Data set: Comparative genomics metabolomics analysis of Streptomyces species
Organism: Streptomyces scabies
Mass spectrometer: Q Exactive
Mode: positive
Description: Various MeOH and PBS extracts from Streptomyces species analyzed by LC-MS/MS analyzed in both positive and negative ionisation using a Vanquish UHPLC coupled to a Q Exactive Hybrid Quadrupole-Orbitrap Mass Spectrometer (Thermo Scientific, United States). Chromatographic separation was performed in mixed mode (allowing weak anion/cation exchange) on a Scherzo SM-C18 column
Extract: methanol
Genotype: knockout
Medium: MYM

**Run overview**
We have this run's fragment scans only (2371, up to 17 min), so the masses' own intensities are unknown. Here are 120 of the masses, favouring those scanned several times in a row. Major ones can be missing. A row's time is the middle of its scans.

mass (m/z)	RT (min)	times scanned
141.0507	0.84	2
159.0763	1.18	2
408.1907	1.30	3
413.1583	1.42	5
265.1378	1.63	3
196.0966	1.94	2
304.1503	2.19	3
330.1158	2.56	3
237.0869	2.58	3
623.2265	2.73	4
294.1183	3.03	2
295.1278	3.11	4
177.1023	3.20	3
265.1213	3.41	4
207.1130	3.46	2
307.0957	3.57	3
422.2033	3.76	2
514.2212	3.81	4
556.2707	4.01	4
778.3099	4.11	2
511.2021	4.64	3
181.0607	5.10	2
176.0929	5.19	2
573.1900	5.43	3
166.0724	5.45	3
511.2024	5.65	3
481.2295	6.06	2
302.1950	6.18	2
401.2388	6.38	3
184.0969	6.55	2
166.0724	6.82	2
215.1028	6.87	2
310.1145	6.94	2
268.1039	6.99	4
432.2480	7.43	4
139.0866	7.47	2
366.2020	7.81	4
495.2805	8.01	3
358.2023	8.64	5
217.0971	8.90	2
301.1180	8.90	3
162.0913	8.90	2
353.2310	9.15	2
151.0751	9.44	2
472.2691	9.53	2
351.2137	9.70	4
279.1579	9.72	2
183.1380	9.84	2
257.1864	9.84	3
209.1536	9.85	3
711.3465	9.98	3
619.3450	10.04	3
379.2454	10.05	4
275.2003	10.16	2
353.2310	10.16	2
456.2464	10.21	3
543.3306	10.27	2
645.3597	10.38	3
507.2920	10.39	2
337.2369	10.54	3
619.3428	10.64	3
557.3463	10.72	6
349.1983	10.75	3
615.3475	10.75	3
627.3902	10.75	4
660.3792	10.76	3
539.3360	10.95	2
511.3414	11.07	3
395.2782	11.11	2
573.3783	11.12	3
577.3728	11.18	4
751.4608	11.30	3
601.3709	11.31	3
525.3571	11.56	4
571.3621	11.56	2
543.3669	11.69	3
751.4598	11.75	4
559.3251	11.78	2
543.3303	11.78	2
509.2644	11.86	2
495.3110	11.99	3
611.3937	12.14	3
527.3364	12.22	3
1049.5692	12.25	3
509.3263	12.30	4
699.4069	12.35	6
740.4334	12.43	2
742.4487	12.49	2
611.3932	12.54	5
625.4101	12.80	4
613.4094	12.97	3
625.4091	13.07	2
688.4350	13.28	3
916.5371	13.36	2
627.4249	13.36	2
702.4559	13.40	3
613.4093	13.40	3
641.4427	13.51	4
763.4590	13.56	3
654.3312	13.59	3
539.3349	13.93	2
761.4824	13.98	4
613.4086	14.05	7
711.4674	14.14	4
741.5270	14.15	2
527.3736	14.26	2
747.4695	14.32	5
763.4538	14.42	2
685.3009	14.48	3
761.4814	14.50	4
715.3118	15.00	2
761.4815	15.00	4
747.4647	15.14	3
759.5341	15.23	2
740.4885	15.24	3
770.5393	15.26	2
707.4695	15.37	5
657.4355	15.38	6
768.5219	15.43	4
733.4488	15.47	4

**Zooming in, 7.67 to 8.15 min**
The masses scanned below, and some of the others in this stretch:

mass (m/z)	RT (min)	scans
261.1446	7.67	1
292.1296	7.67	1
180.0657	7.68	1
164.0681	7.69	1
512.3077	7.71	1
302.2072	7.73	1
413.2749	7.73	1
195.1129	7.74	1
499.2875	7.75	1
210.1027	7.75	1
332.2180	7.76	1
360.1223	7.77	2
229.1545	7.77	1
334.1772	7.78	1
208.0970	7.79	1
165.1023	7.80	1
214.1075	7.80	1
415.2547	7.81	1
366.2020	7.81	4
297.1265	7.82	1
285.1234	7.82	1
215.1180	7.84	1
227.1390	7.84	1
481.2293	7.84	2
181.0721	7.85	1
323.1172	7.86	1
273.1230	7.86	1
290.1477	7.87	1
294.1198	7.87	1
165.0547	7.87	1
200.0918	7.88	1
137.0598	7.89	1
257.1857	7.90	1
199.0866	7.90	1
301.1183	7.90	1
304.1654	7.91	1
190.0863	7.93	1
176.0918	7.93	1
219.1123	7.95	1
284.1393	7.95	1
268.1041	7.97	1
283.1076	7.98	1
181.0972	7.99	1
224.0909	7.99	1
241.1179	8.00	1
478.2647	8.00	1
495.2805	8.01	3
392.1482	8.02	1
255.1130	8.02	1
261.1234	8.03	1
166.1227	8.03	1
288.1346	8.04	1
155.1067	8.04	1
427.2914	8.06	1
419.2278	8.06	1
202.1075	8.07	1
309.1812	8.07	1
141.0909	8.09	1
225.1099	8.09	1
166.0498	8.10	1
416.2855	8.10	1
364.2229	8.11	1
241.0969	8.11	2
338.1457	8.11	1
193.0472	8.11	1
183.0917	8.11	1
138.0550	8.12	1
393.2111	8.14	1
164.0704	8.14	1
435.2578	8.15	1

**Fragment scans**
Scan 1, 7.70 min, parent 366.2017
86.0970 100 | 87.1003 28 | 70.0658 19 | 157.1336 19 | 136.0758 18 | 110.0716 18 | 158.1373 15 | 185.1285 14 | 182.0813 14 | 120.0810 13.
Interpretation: Ion C18H28N3O5+, likely [M+H]+ of C18H27N3O5; structure open.
Assigned peaks:
- 185.1285 C9H17N2O2+
- 182.0813 C9H12NO3+
- 157.1336 C8H17N2O+
- 136.0758 C8H10NO+
- 120.0810 C8H10N+
- 110.0716 C5H8N3+
- 86.0970 C5H12N+
- 70.0658 C4H8N+

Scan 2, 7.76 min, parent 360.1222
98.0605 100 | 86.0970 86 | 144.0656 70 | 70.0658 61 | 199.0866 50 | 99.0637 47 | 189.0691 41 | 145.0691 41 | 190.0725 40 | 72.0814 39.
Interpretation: Tentatively Isopenicillin N, CC1(C)SC2C(NC(=O)CCCC(N)C(=O)O)C(=O)N2C1C(=O)O or a related isomer (C14H21N3O6S, [M+H]+).
Candidates for C14H21N3O6S [M+H]+, with the chance of each:
- Isopenicillin N, CC1(C)SC2C(NC(=O)CCCC(N)C(=O)O)C(=O)N2C1C(=O)O 42%
- not listed 58%
Assigned peaks:
- 199.0866 C12H11N2O+
- 189.0691 C7H13N2O2S+
- 145.0691 C7H13OS+
- 144.0656 C6H10NO3+
- 98.0605 C5H8NO+
- 86.0970 C5H12N+
- 72.0814 C4H10N+
- 70.0658 C4H8N+

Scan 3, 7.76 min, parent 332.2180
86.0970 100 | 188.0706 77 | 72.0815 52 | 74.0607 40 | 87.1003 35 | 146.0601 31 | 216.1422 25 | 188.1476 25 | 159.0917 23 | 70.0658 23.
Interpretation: Ion C15H30N3O5+, likely [M+H]+ of C15H29N3O5; structure open.
Assigned peaks:
- 159.0917 C10H11N2+
- 146.0601 C9H8NO+
- 86.0970 C5H12N+
- 74.0607 C3H8NO+
- 72.0815 C4H10N+
- 70.0658 C4H8N+

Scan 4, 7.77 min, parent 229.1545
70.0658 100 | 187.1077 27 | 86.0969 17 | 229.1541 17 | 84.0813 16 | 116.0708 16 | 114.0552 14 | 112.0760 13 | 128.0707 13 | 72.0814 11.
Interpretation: Ion formula C11H21N2O3+; adduct and structure open.
Assigned peaks:
- 229.1541 C11H21N2O3+ precursor
- 187.1077 C8H15N2O3+ (C3H6 lost)
- 128.0707 C6H10NO2+
- 116.0708 C5H10NO2+
- 114.0552 C5H8NO2+
- 112.0760 C6H10NO+
- 86.0969 C5H12N+
- 84.0813 C5H10N+
- 72.0814 C4H10N+
- 70.0658 C4H8N+

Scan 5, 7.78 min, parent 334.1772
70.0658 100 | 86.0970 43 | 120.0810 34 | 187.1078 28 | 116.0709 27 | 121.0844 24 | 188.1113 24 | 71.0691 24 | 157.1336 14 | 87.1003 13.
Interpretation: Ion C17H24N3O4+, likely [M+H]+ of C17H23N3O4; structure open.
Assigned peaks:
- 187.1078 C8H15N2O3+
- 157.1336 C8H17N2O+
- 120.0810 C8H10N+
- 116.0709 C5H10NO2+
- 86.0970 C5H12N+
- 70.0658 C4H8N+

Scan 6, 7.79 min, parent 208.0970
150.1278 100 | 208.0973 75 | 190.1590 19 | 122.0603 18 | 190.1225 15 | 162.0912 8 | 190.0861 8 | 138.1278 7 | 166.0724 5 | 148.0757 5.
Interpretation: Ion C11H14NO3+, likely [M+H]+ of C11H13NO3; structure open.

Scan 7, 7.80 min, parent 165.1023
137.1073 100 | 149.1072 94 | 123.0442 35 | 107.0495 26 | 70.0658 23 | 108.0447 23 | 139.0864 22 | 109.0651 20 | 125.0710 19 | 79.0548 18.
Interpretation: Ion C9H13N2O+, likely [M+H]+ of C9H12N2O; structure open.
Assigned peaks:
- 139.0864 C7H11N2O+ (C2H2 lost)
- 137.1073 C8H13N2+ (CO lost)
- 125.0710 C6H9N2O+ (C3H4 lost)
- 109.0651 C7H9O+ (C2H4N2 lost)
- 108.0447 C6H6NO+ (C3H7N lost)
- 107.0495 C7H7O+ (C2H6N2 lost)
- 79.0548 C6H7+ (C3H6N2O lost)
- 70.0658 C4H8N+ (C5H5NO lost)

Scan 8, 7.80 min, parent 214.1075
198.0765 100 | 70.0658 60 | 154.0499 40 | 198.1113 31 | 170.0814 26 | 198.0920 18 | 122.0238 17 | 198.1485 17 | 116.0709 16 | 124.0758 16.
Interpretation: Ion C10H16NO4+, likely [M+H]+ of C10H15NO4; structure open.
Candidates for C10H15NO4 [M+H]+, with the chance of each:
- 1-(4-oxopentanoyl)pyrrolidine-2-carboxylic acid, CC(=O)CCC(=O)N1CCCC1C(=O)O (in silico) 5%
- 1-(3-oxopentanoyl)pyrrolidine-2-carboxylic acid, CCC(=O)CC(=O)N1CCCC1C(=O)O 5%
- not listed 90%
Assigned peaks:
- 198.0765 C9H12NO4+ (CH4 lost)
- 170.0814 C8H12NO3+ (C2H4O lost)
- 154.0499 C7H8NO3+ (C3H8O lost)
- 124.0758 C7H10NO+ (C3H6O3 lost)
- 116.0709 C5H10NO2+ (C5H6O2 lost)
- 70.0658 C4H8N+

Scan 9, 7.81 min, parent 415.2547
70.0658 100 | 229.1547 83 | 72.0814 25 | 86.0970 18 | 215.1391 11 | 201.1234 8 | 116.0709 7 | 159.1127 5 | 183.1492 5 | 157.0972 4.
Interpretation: Tentatively CCC(C)C(NC(=O)C1CCCN1C(=O)C(NC(=O)C(N)CO)C(C)C)C(=O)O or a related isomer (C19H34N4O6, [M+H]+).
Candidates for C19H34N4O6 [M+H]+, with the chance of each:
- CCC(C)C(NC(=O)C1CCCN1C(=O)C(NC(=O)C(N)CO)C(C)C)C(=O)O 18%
- CCC(C)C(NC(=O)C1CCCN1C(=O)C(CO)NC(=O)C(N)C(C)C)C(=O)O (in silico) 4%
- not listed 78%
Assigned peaks:
- 229.1547 C11H21N2O3+
- 215.1391 C10H19N2O3+
- 201.1234 C9H17N2O3+
- 183.1492 C10H19N2O+
- 159.1127 C7H15N2O2+
- 157.0972 C7H13N2O2+
- 116.0709 C5H10NO2+
- 86.0970 C5H12N+
- 72.0814 C4H10N+
- 70.0658 C4H8N+

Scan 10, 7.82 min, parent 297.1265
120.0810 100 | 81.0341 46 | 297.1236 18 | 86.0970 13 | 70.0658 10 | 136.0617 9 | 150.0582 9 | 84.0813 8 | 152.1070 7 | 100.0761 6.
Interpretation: Ion C14H21N2O3S+, likely [M+H]+ of C14H20N2O3S; structure open. A better scan would help confirm this.
Candidates for C14H20N2O3S [M+H]+, with the chance of each:
- H-Phe-Met-OH, CSCCC(NC(=O)C(N)Cc1ccccc1)C(=O)O 13%
- not listed 87%
Assigned peaks:
- 152.1070 C9H14NO+
- 150.0582 C5H12NO2S+
- 120.0810 C8H10N+
- 100.0761 C5H10NO+
- 86.0970 C5H12N+
- 84.0813 C5H10N+
- 81.0341 C5H5O+
- 70.0658 C4H8N+

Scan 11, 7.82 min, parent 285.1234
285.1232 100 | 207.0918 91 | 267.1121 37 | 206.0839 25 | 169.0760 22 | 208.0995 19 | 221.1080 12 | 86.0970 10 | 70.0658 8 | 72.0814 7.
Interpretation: Ion C16H17N2O3+, likely [M+H]+ of C16H16N2O3; structure open.
Candidates for C16H16N2O3 [M+H]+, with the chance of each:
- 5-(9H-pyrido[3,4-b]indol-1-yl)pent-4-ene-1,2,3-triol, OCC(O)C(O)C=Cc1nccc2c1[nH]c1ccccc12 49%
- Fusarindole D, O=C(CCC(O)CO)c1nccc2c1[nH]c1ccccc12 7%
- Fusarindole E, O=C(c1nccc2c1[nH]c1ccccc12)C(O)CCCO 5%
- 4-benzo[g]quinoxalin-3-ylbutane-1,1,2-triol, OC(O)C(O)CCc1cnc2cc3ccccc3cc2n1 4%
- not listed 35%
Assigned peaks:
- 285.1232 C16H17N2O3+ precursor
- 221.1080 C15H13N2+ (CH2O2 + H2O lost)
- 208.0995 C14H12N2+•
- 207.0918 C14H11N2+ (C2H6O3 lost)
- 206.0839 C14H10N2+•
- 169.0760 C11H9N2+
- 72.0814 C4H10N+
- 70.0658 C4H8N+

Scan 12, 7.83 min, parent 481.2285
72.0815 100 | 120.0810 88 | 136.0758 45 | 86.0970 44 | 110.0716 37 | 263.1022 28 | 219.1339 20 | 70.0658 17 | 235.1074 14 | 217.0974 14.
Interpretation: Ion C22H33N4O8+, likely [M+H]+ of C22H32N4O8; structure open. Class: Polypeptides. A better scan would help confirm this.
Candidates for C22H32N4O8 [M+H]+, with the chance of each:
- CC(C)CC(N)C(=O)NCC(=O)NC(CCC(=O)O)C(=O)NC(Cc1ccc(O)cc1)C(=O)O (in silico) 10%
- CCC(C)C(N)C(=O)NCC(=O)NC(CCC(=O)O)C(=O)NC(Cc1ccc(O)cc1)C(=O)O (in silico) 3%
- not listed 87%
Assigned peaks:
- 263.1022 C13H15N2O4+
- 235.1074 C12H15N2O3+
- 219.1339 C9H19N2O4+
- 217.0974 C12H13N2O2+
- 136.0758 C8H10NO+
- 120.0810 C8H10N+
- 110.0716 C5H8N3+
- 86.0970 C5H12N+
- 72.0815 C4H10N+
- 70.0658 C4H8N+

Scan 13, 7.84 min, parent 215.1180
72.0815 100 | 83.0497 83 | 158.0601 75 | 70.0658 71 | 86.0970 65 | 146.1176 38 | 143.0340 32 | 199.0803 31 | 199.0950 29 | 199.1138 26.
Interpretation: Ion C13H15N2O+, likely [M+H]+ of C13H14N2O; structure open.
Assigned peaks:
- 158.0601 C10H8NO+ (C3H7N lost)
- 83.0497 C5H7O+
- 72.0815 C4H10N+
- 70.0658 C4H8N+

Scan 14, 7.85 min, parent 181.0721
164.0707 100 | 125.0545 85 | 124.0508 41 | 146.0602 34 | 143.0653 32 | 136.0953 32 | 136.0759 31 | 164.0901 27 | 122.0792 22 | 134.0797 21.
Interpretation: Ion formula probably C7H9N4O2+. A better scan would help confirm this.

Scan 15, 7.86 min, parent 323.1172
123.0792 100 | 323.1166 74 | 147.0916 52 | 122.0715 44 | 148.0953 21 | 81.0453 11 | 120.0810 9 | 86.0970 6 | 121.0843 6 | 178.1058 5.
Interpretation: Ion formula C14H19N4O3S+; adduct and structure open. Class: Diazines.
Candidates, with the chance of each:
- Cc1ncc(C[n+]2csc(CCOC(=O)CO)c2C)c(N)n1 as [M]+ 25%
- CC(=O)OCCc1sc(=O)n(Cc2cnc(C)nc2N)c1C as [M+H]+ (in silico) 4%
- not listed 71%
Assigned peaks:
- 323.1166 C14H19N4O3S+ precursor
- 147.0916 C9H11N2+
- 123.0792 C6H9N3+•
- 122.0715 C6H8N3+
- 120.0810 C8H10N+
- 86.0970 C5H12N+
- 81.0453 C4H5N2+

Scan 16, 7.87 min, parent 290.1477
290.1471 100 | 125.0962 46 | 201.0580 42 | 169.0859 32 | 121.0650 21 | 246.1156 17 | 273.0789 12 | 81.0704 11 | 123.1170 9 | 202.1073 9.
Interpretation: Ion C13H21N3NaO3+, likely [M+Na]+ of C13H21N3O3; structure open. This ion alone may not settle the call.
Assigned peaks:
- 290.1471 C13H21N3NaO3+ precursor
- 202.1073 C10H15N2NaO+•
- 169.0859 C9H13O3+
- 125.0962 C8H13O+
- 123.1170 C9H15+
- 121.0650 C8H9O+
- 81.0704 C6H9+

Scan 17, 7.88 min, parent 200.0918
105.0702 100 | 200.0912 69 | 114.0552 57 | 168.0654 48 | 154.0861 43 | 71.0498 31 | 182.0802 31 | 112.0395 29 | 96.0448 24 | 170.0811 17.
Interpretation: Ion C9H14NO4+, likely [M+H]+ of C9H13NO4; structure open.
Assigned peaks:
- 200.0912 C9H14NO4+ precursor
- 170.0811 C8H12NO3+ (CH2O lost)
- 168.0654 C8H10NO3+ (CH4O lost)
- 154.0861 C8H12NO2+ (CH2O2 lost)
- 114.0552 C5H8NO2+ (C4H6O2 lost)
- 112.0395 C5H6NO2+ (C4H8O2 lost)
- 105.0702 C8H9+ (CH5NO4 lost)
- 96.0448 C5H6NO+
- 71.0498 C4H7O+

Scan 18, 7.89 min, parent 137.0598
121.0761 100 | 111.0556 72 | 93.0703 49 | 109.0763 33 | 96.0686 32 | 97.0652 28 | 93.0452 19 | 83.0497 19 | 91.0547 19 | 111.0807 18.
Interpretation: Ion C8H9O2+, likely [M+H]+ of C8H8O2; structure open. Much of the strong signal is not assigned to this ion.

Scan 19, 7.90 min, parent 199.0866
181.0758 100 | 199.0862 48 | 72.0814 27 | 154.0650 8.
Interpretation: Ion C12H11N2O+, likely [M+H]+ of C12H10N2O; structure open.
Candidates for C12H10N2O [M+H]+, with the chance of each:
- OCc1nccc2c1[nH]c1ccccc12 18%
- 9H-pyrido[3,4-b]indol-3-ylmethanol, OCc1cc2c(cn1)[nH]c1ccccc12 9%
- not listed 73%
Assigned peaks:
- 199.0862 C12H11N2O+ precursor
- 181.0758 C12H9N2+ (H2O lost)
- 154.0650 C11H8N+ (CH3NO lost)

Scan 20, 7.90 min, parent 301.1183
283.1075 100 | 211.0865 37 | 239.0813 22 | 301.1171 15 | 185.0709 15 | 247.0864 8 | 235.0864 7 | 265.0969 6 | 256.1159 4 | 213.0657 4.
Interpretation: Tentatively 3,4,5-trihydroxy-1-(9H-pyrido[3,4-b]indol-1-yl)pentan-1-one, O=C(CC(O)C(O)CO)c1nccc2c1[nH]c1ccccc12 (C16H16N2O4, [M+H]+). Class: Harmala alkaloids.
Candidates for C16H16N2O4 [M+H]+, with the chance of each:
- 3,4,5-trihydroxy-1-(9H-pyrido[3,4-b]indol-1-yl)pentan-1-one, O=C(CC(O)C(O)CO)c1nccc2c1[nH]c1ccccc12 64%
- 3,4,5-trihydroxy-2-(9H-pyrido[3,4-b]indol-1-yl)pentanal, O=CC(c1nccc2c1[nH]c1ccccc12)C(O)C(O)CO 3%
- not listed 33%
Assigned peaks:
- 301.1171 C16H17N2O4+ precursor
- 283.1075 C16H15N2O3+ (H2O lost)
- 265.0969 C16H13N2O2+ (2 H2O lost)
- 247.0864 C16H11N2O+ (3 H2O lost)
- 239.0813 C14H11N2O2+ (C2H6O2 lost)
- 235.0864 C15H11N2O+
- 211.0865 C13H11N2O+ (C3H6O3 lost)
- 185.0709 C11H9N2O+

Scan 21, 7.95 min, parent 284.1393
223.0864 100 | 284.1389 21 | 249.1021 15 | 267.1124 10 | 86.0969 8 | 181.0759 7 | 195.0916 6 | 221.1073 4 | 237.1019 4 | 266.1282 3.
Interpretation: Ion formula C16H18N3O2+; adduct and structure open.
Assigned peaks:
- 284.1389 C16H18N3O2+ precursor
- 267.1124 C16H15N2O2+ (NH3 lost)
- 249.1021 C16H13N2O+ (H2O + NH3 lost)
- 223.0864 C14H11N2O+ (C2H7NO lost)
- 221.1073 C15H13N2+ (CH5NO2 lost)
- 195.0916 C13H11N2+ (C3H7NO2 lost)
- 181.0759 C12H9N2+
- 86.0969 C5H12N+

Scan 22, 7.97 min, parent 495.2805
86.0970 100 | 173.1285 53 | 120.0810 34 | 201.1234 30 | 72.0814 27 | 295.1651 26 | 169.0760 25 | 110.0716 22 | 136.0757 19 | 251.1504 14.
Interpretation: Ion C24H39N4O7+, likely [M+H]+ of C24H38N4O7; structure open.
Candidates for C24H38N4O7 [M+H]+, with the chance of each:
- CCC(C)C(NC(=O)C(N)CO)C(=O)NC(C(=O)NC(Cc1ccc(O)cc1)C(=O)O)C(C)CC (in silico) 6%
- CCC(C)C(NC(=O)C(N)CO)C(=O)NC(CC(C)C)C(=O)NC(Cc1ccc(O)cc1)C(=O)O (in silico) 4%
- not listed 90%
Assigned peaks:
- 295.1651 C15H23N2O4+
- 251.1504 C12H19N4O2+
- 201.1234 C9H17N2O3+
- 173.1285 C8H17N2O2+
- 169.0760 C11H9N2+
- 136.0757 C8H10NO+
- 120.0810 C8H10N+
- 110.0716 C5H8N3+
- 86.0970 C5H12N+
- 72.0814 C4H10N+

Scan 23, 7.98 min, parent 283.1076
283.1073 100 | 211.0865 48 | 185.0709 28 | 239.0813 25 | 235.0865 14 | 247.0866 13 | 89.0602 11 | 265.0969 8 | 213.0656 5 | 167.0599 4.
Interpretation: Appears at about the same time as scan 20, and the two masses fit one molecule, C16H16N2O4, as [M+H]+ there and [M+H-H2O]+ here. So this ion is probably C16H15N2O3+.
Assigned peaks:
- 283.1073 C16H15N2O3+ precursor
- 265.0969 C16H13N2O2+ (H2O lost)
- 247.0866 C16H11N2O+ (2 H2O lost)
- 239.0813 C14H11N2O2+ (C2H4O lost)
- 235.0865 C15H11N2O+ (CH4O2 lost)
- 213.0656 C12H9N2O2+ (C4H6O lost)
- 211.0865 C13H11N2O+ (C3H4O2 lost)
- 185.0709 C11H9N2O+ (C5H6O2 lost)
- 167.0599 C11H7N2+

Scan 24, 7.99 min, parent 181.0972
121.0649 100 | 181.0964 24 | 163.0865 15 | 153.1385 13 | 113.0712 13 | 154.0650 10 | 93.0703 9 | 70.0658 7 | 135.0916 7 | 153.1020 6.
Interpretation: Ion formula C9H13N2O2+; adduct and structure open.
Assigned peaks:
- 181.0964 C9H13N2O2+ precursor
- 163.0865 C9H11N2O+ (H2O lost)
- 153.1020 C8H13N2O+ (CO lost)
- 135.0916 C8H11N2+ (CH2O2 lost)
- 121.0649 C8H9O+ (CH4N2O lost)
- 113.0712 C5H9N2O+ (C4H4O lost)
- 93.0703 C7H9+ (C2H4N2O2 lost)
- 70.0658 C4H8N+

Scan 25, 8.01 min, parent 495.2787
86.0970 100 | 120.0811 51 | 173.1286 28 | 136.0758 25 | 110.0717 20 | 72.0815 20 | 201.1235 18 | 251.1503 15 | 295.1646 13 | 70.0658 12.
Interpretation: Ion C24H39N4O7+, likely [M+H]+ of C24H38N4O7; structure open. Class: Polypeptides.
Candidates for C24H38N4O7 [M+H]+, with the chance of each:
- CCC(C)C(NC(=O)C(N)CO)C(=O)NC(C(=O)NC(Cc1ccc(O)cc1)C(=O)O)C(C)CC (in silico) 6%
- CCC(C)C(NC(=O)C(N)CO)C(=O)NC(CC(C)C)C(=O)NC(Cc1ccc(O)cc1)C(=O)O (in silico) 4%
- not listed 90%
Assigned peaks:
- 201.1235 C9H17N2O3+
- 173.1286 C8H17N2O2+
- 136.0758 C8H10NO+
- 120.0811 C8H10N+
- 110.0717 C5H8N3+
- 86.0970 C5H12N+
- 72.0815 C4H10N+
- 70.0658 C4H8N+

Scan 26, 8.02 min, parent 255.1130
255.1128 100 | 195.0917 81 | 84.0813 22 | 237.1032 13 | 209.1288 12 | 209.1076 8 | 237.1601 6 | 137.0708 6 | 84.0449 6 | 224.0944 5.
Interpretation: Ion C15H15N2O2+, likely [M+H]+ of C15H14N2O2; structure open.
Candidates, with the chance of each:
- 3-benzo[g]quinoxalin-3-ylpropane-1,2-diol, OCC(O)Cc1cnc2cc3ccccc3cc2n1 as [M+H]+ 12%
- 4-(9H-Pyrido[3,4-b]indol-1-yl)-1,2,4-butanetriol, OCC(O)CC(O)c1nccc2c1[nH]c1ccccc12 as [M+H-H2O]+ 3%
- not listed 85%
Assigned peaks:
- 255.1128 C15H15N2O2+ precursor
- 237.1032 C15H13N2O+ (H2O lost)
- 209.1076 C14H13N2+ (CH2O2 lost)
- 195.0917 C13H11N2+ (C2H4O2 lost)
- 137.0708 C7H9N2O+
- 84.0813 C5H10N+
- 84.0449 C4H6NO+

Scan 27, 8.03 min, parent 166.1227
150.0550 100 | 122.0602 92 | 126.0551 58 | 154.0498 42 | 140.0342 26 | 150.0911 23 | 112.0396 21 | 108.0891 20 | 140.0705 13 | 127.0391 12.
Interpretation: Ion formula probably C10H16NO+. Much of the strong signal is not assigned to this ion.

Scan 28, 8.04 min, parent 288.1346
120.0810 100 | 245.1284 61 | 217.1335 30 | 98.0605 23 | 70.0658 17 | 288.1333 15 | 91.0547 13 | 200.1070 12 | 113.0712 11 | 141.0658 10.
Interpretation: Ion formula probably C15H18N3O3+.
Assigned peaks:
- 288.1333 C15H18N3O3+ precursor
- 245.1284 C14H17N2O2+ (HNCO lost)
- 217.1335 C13H17N2O+ (C2HNO2 lost)
- 200.1070 C13H14NO+ (C2H4N2O2 lost)
- 141.0658 C6H9N2O2+
- 120.0810 C8H10N+
- 113.0712 C5H9N2O+
- 98.0605 C5H8NO+
- 91.0547 C7H7+
- 70.0658 C4H8N+

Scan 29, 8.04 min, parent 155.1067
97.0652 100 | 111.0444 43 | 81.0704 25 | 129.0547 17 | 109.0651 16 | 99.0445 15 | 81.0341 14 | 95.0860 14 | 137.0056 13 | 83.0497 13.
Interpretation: Ion C9H15O2+, likely [M+H]+ of C9H14O2; structure open.
Assigned peaks:
- 111.0444 C6H7O2+ (C3H8 lost)
- 109.0651 C7H9O+ (C2H6O lost)
- 99.0445 C5H7O2+ (C4H8 lost)
- 97.0652 C6H9O+ (C3H6O lost)
- 95.0860 C7H11+ (C2H4O2 lost)
- 83.0497 C5H7O+ (C4H8O lost)
- 81.0704 C6H9+ (C3H6O2 lost)
- 81.0341 C5H5O+ (C4H10O lost)

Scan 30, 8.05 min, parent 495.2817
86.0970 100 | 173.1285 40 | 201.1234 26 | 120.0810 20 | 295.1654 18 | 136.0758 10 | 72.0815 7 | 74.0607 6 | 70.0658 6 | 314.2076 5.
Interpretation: Ion C24H39N4O7+, likely [M+H]+ of C24H38N4O7; structure open. Class: Polypeptides.
Candidates for C24H38N4O7 [M+H]+, with the chance of each:
- CCC(C)C(NC(=O)C(N)CO)C(=O)NC(C(=O)NC(Cc1ccc(O)cc1)C(=O)O)C(C)CC (in silico) 6%
- CCC(C)C(NC(=O)C(N)CO)C(=O)NC(CC(C)C)C(=O)NC(Cc1ccc(O)cc1)C(=O)O (in silico) 4%
- not listed 90%
Assigned peaks:
- 314.2076 C15H28N3O4+
- 295.1654 C15H23N2O4+
- 201.1234 C9H17N2O3+
- 173.1285 C8H17N2O2+
- 136.0758 C8H10NO+
- 120.0810 C8H10N+
- 86.0970 C5H12N+
- 74.0607 C3H8NO+
- 72.0815 C4H10N+
- 70.0658 C4H8N+

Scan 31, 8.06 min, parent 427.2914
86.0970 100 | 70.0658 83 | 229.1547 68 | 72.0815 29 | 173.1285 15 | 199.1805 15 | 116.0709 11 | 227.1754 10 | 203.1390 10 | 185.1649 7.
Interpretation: Ion C21H39N4O5+, likely [M+H]+ of C21H38N4O5; structure open.
Assigned peaks:
- 229.1547 C11H21N2O3+
- 227.1754 C12H23N2O2+
- 203.1390 C9H19N2O3+
- 199.1805 C11H23N2O+
- 185.1649 C10H21N2O+
- 173.1285 C8H17N2O2+
- 116.0709 C5H10NO2+
- 86.0970 C5H12N+
- 72.0815 C4H10N+
- 70.0658 C4H8N+

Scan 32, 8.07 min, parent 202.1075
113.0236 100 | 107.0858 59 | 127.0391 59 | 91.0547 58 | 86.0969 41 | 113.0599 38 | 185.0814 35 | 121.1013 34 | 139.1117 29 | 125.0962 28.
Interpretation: Ion formula C9H16NO4+; adduct and structure open.
Assigned peaks:
- 185.0814 C9H13O4+ (NH3 lost)
- 127.0391 C6H7O3+ (C3H9NO lost)
- 125.0962 C8H13O+ (CH3NO3 lost)
- 113.0599 C6H9O2+ (C3H7NO2 lost)
- 113.0236 C5H5O3+ (C4H11NO lost)
- 107.0858 C8H11+ (CH5NO4 lost)
- 91.0547 C7H7+

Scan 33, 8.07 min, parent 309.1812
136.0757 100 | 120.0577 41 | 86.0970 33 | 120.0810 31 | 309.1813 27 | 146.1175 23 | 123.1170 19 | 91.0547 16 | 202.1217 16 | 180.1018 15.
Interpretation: Ion C16H25N2O4+, likely [M+H]+ of C16H24N2O4; structure open. Class: Carboxylic acids and derivatives.
Assigned peaks:
- 309.1813 C16H25N2O4+ precursor
- 180.1018 C10H14NO2+
- 146.1175 C7H16NO2+
- 136.0757 C8H10NO+
- 123.1170 C9H15+
- 120.0810 C8H10N+
- 120.0577 C8H8O+•
- 91.0547 C7H7+
- 86.0970 C5H12N+

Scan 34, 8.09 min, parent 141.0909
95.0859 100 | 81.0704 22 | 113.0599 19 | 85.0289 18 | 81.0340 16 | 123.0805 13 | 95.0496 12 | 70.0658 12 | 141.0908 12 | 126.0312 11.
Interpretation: Level 4: C8H13O2+.
Assigned peaks:
- 141.0908 C8H13O2+ precursor
- 123.0805 C8H11O+ (H2O lost)
- 113.0599 C6H9O2+ (C2H4 lost)
- 95.0859 C7H11+ (CH2O2 lost)
- 95.0496 C6H7O+ (C2H6O lost)
- 85.0289 C4H5O2+ (C4H8 lost)
- 81.0704 C6H9+ (C2H4O2 lost)
- 81.0340 C5H5O+ (C3H8O lost)

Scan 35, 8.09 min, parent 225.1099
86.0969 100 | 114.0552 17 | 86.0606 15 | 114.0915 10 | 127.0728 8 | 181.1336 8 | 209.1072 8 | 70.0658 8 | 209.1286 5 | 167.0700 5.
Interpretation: Low-mass fragments fit 114.0915 C6H12NO+, 86.0969 C5H12N+, 86.0606 C4H8NO+, 70.0658 C4H8N+. Often a marker: 86.0969 (leucine or isoleucine immonium); isomers are possible. No confident formula. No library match.

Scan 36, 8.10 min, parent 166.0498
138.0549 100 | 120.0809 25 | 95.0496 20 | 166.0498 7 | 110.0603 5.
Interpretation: Ion formula C8H8NO3+; adduct and structure open.
Candidates for C8H7NO3 [M+H]+, with the chance of each:
- 2-(1-methyl-6-oxo-3-pyridinyl)-2-oxoacetaldehyde, Cn1cc(C(=O)C=O)ccc1=O 14%
- 5-Pyridoxolactone, Cc1ncc2c(c1O)COC2=O 4%
- not listed 82%
Assigned peaks:
- 166.0498 C8H8NO3+ precursor
- 138.0549 C7H8NO2+ (CO lost)
- 110.0603 C6H8NO+ (C2O2 lost)
- 95.0496 C6H7O+ (C2HNO2 lost)

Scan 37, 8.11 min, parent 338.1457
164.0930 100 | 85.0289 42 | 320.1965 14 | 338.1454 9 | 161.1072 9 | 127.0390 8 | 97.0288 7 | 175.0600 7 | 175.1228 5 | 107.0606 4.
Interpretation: Ion C14H20N5O5+, likely [M+H]+ of C14H19N5O5; structure open.
Assigned peaks:
- 338.1454 C14H20N5O5+ precursor
- 175.1228 C11H15N2+
- 175.0600 C7H11O5+
- 161.1072 C10H13N2+
- 127.0390 C6H7O3+
- 97.0288 C5H5O2+
- 85.0289 C4H5O2+

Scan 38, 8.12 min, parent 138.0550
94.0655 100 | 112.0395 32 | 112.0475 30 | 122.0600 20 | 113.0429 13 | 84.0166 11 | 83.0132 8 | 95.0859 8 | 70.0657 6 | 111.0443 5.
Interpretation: Ion formula C7H8NO2+; adduct and structure open.
Assigned peaks:
- 112.0395 C5H6NO2+ (C2H2 lost)
- 111.0443 C6H7O2+ (HCN lost)
- 94.0655 C6H8N+ (CO2 lost)
- 83.0132 C4H3O2+ (C3H5N lost)

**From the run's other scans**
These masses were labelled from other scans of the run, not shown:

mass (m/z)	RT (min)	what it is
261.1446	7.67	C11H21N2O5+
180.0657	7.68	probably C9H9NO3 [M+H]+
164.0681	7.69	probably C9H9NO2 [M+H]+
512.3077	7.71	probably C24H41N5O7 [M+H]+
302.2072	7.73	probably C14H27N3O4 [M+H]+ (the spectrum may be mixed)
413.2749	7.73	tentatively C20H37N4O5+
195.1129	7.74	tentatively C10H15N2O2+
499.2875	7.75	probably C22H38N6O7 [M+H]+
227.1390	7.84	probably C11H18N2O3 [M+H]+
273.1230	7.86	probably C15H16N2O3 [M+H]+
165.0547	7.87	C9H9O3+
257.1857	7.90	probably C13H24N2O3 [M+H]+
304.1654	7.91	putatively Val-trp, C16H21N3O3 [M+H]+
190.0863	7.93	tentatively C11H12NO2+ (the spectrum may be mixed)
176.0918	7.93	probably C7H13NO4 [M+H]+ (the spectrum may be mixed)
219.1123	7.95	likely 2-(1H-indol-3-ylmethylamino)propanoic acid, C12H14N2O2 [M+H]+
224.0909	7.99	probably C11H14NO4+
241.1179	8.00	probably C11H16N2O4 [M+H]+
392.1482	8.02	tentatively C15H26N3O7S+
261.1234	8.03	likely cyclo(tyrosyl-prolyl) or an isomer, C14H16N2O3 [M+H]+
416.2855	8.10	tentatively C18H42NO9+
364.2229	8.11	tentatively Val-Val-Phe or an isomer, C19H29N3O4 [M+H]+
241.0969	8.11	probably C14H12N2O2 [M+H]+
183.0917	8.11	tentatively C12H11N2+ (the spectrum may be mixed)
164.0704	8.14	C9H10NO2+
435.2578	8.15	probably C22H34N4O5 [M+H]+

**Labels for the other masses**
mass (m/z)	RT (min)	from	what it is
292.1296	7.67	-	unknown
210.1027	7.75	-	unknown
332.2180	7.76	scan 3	probably C15H29N3O5 [M+H]+
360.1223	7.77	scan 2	tentatively Isopenicillin N or an isomer, C14H21N3O6S [M+H]+
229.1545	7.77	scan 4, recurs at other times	C11H21N2O3+ (perhaps background, or a peak's tail)
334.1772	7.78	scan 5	probably C17H23N3O4 [M+H]+
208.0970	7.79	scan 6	probably C11H13NO3 [M+H]+
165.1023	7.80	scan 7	probably C9H12N2O [M+H]+
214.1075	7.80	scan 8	probably C10H15NO4 [M+H]+
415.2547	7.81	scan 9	tentatively CCC(C)C(NC(=O)C1CCCN1C(=O)C(NC(=O)C(N)CO)C(C)C)C(=O)O or an isomer, C19H34N4O6 [M+H]+
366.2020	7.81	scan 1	probably C18H27N3O5 [M+H]+
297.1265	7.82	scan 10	probably C14H20N2O3S [M+H]+
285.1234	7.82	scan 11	probably C16H16N2O3 [M+H]+
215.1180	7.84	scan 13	probably C13H14N2O [M+H]+
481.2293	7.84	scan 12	probably C22H32N4O8 [M+H]+
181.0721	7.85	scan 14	tentatively C7H9N4O2+
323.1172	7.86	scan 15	C14H19N4O3S+
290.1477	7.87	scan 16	probably C13H21N3O3 [M+Na]+
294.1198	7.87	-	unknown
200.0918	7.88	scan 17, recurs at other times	probably C9H13NO4 [M+H]+ (perhaps background, or a peak's tail)
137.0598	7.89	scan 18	probably C8H8O2 [M+H]+ (the spectrum may be mixed)
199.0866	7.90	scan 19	probably C12H10N2O [M+H]+
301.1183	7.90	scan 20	tentatively 3,4,5-trihydroxy-1-(9H-pyrido[3,4-b]indol-1-yl)pentan-1-one, C16H16N2O4 [M+H]+
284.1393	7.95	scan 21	C16H18N3O2+
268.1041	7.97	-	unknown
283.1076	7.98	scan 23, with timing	probably [M+H-H2O]+ of the molecule that gives 301.1183 (C16H16N2O4)
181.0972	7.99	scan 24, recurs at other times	C9H13N2O2+ (perhaps background, or a peak's tail)
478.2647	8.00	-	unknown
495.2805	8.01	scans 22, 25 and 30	probably C24H38N4O7 [M+H]+
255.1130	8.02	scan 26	probably C15H14N2O2 [M+H]+
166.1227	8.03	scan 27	tentatively C10H16NO+ (the spectrum may be mixed)
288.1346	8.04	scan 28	tentatively C15H18N3O3+
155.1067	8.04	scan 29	probably C9H14O2 [M+H]+
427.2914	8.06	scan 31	probably C21H38N4O5 [M+H]+
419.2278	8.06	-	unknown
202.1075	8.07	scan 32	C9H16NO4+
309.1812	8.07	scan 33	probably C16H24N2O4 [M+H]+
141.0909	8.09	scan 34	C8H13O2+
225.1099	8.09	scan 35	unknown
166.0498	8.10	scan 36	C8H8NO3+
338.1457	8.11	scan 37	probably C14H19N5O5 [M+H]+
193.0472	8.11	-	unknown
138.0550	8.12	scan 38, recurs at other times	C7H8NO2+ (perhaps background, or a peak's tail)
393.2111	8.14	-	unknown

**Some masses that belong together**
- At 7.90 min, 2 masses probably come from one molecule, tentatively 3,4,5-trihydroxy-1-(9H-pyrido[3,4-b]indol-1-yl)pentan-1-one (C16H16N2O4): 301.1183 [M+H]+ and 283.1076 [M+H-H2O]+.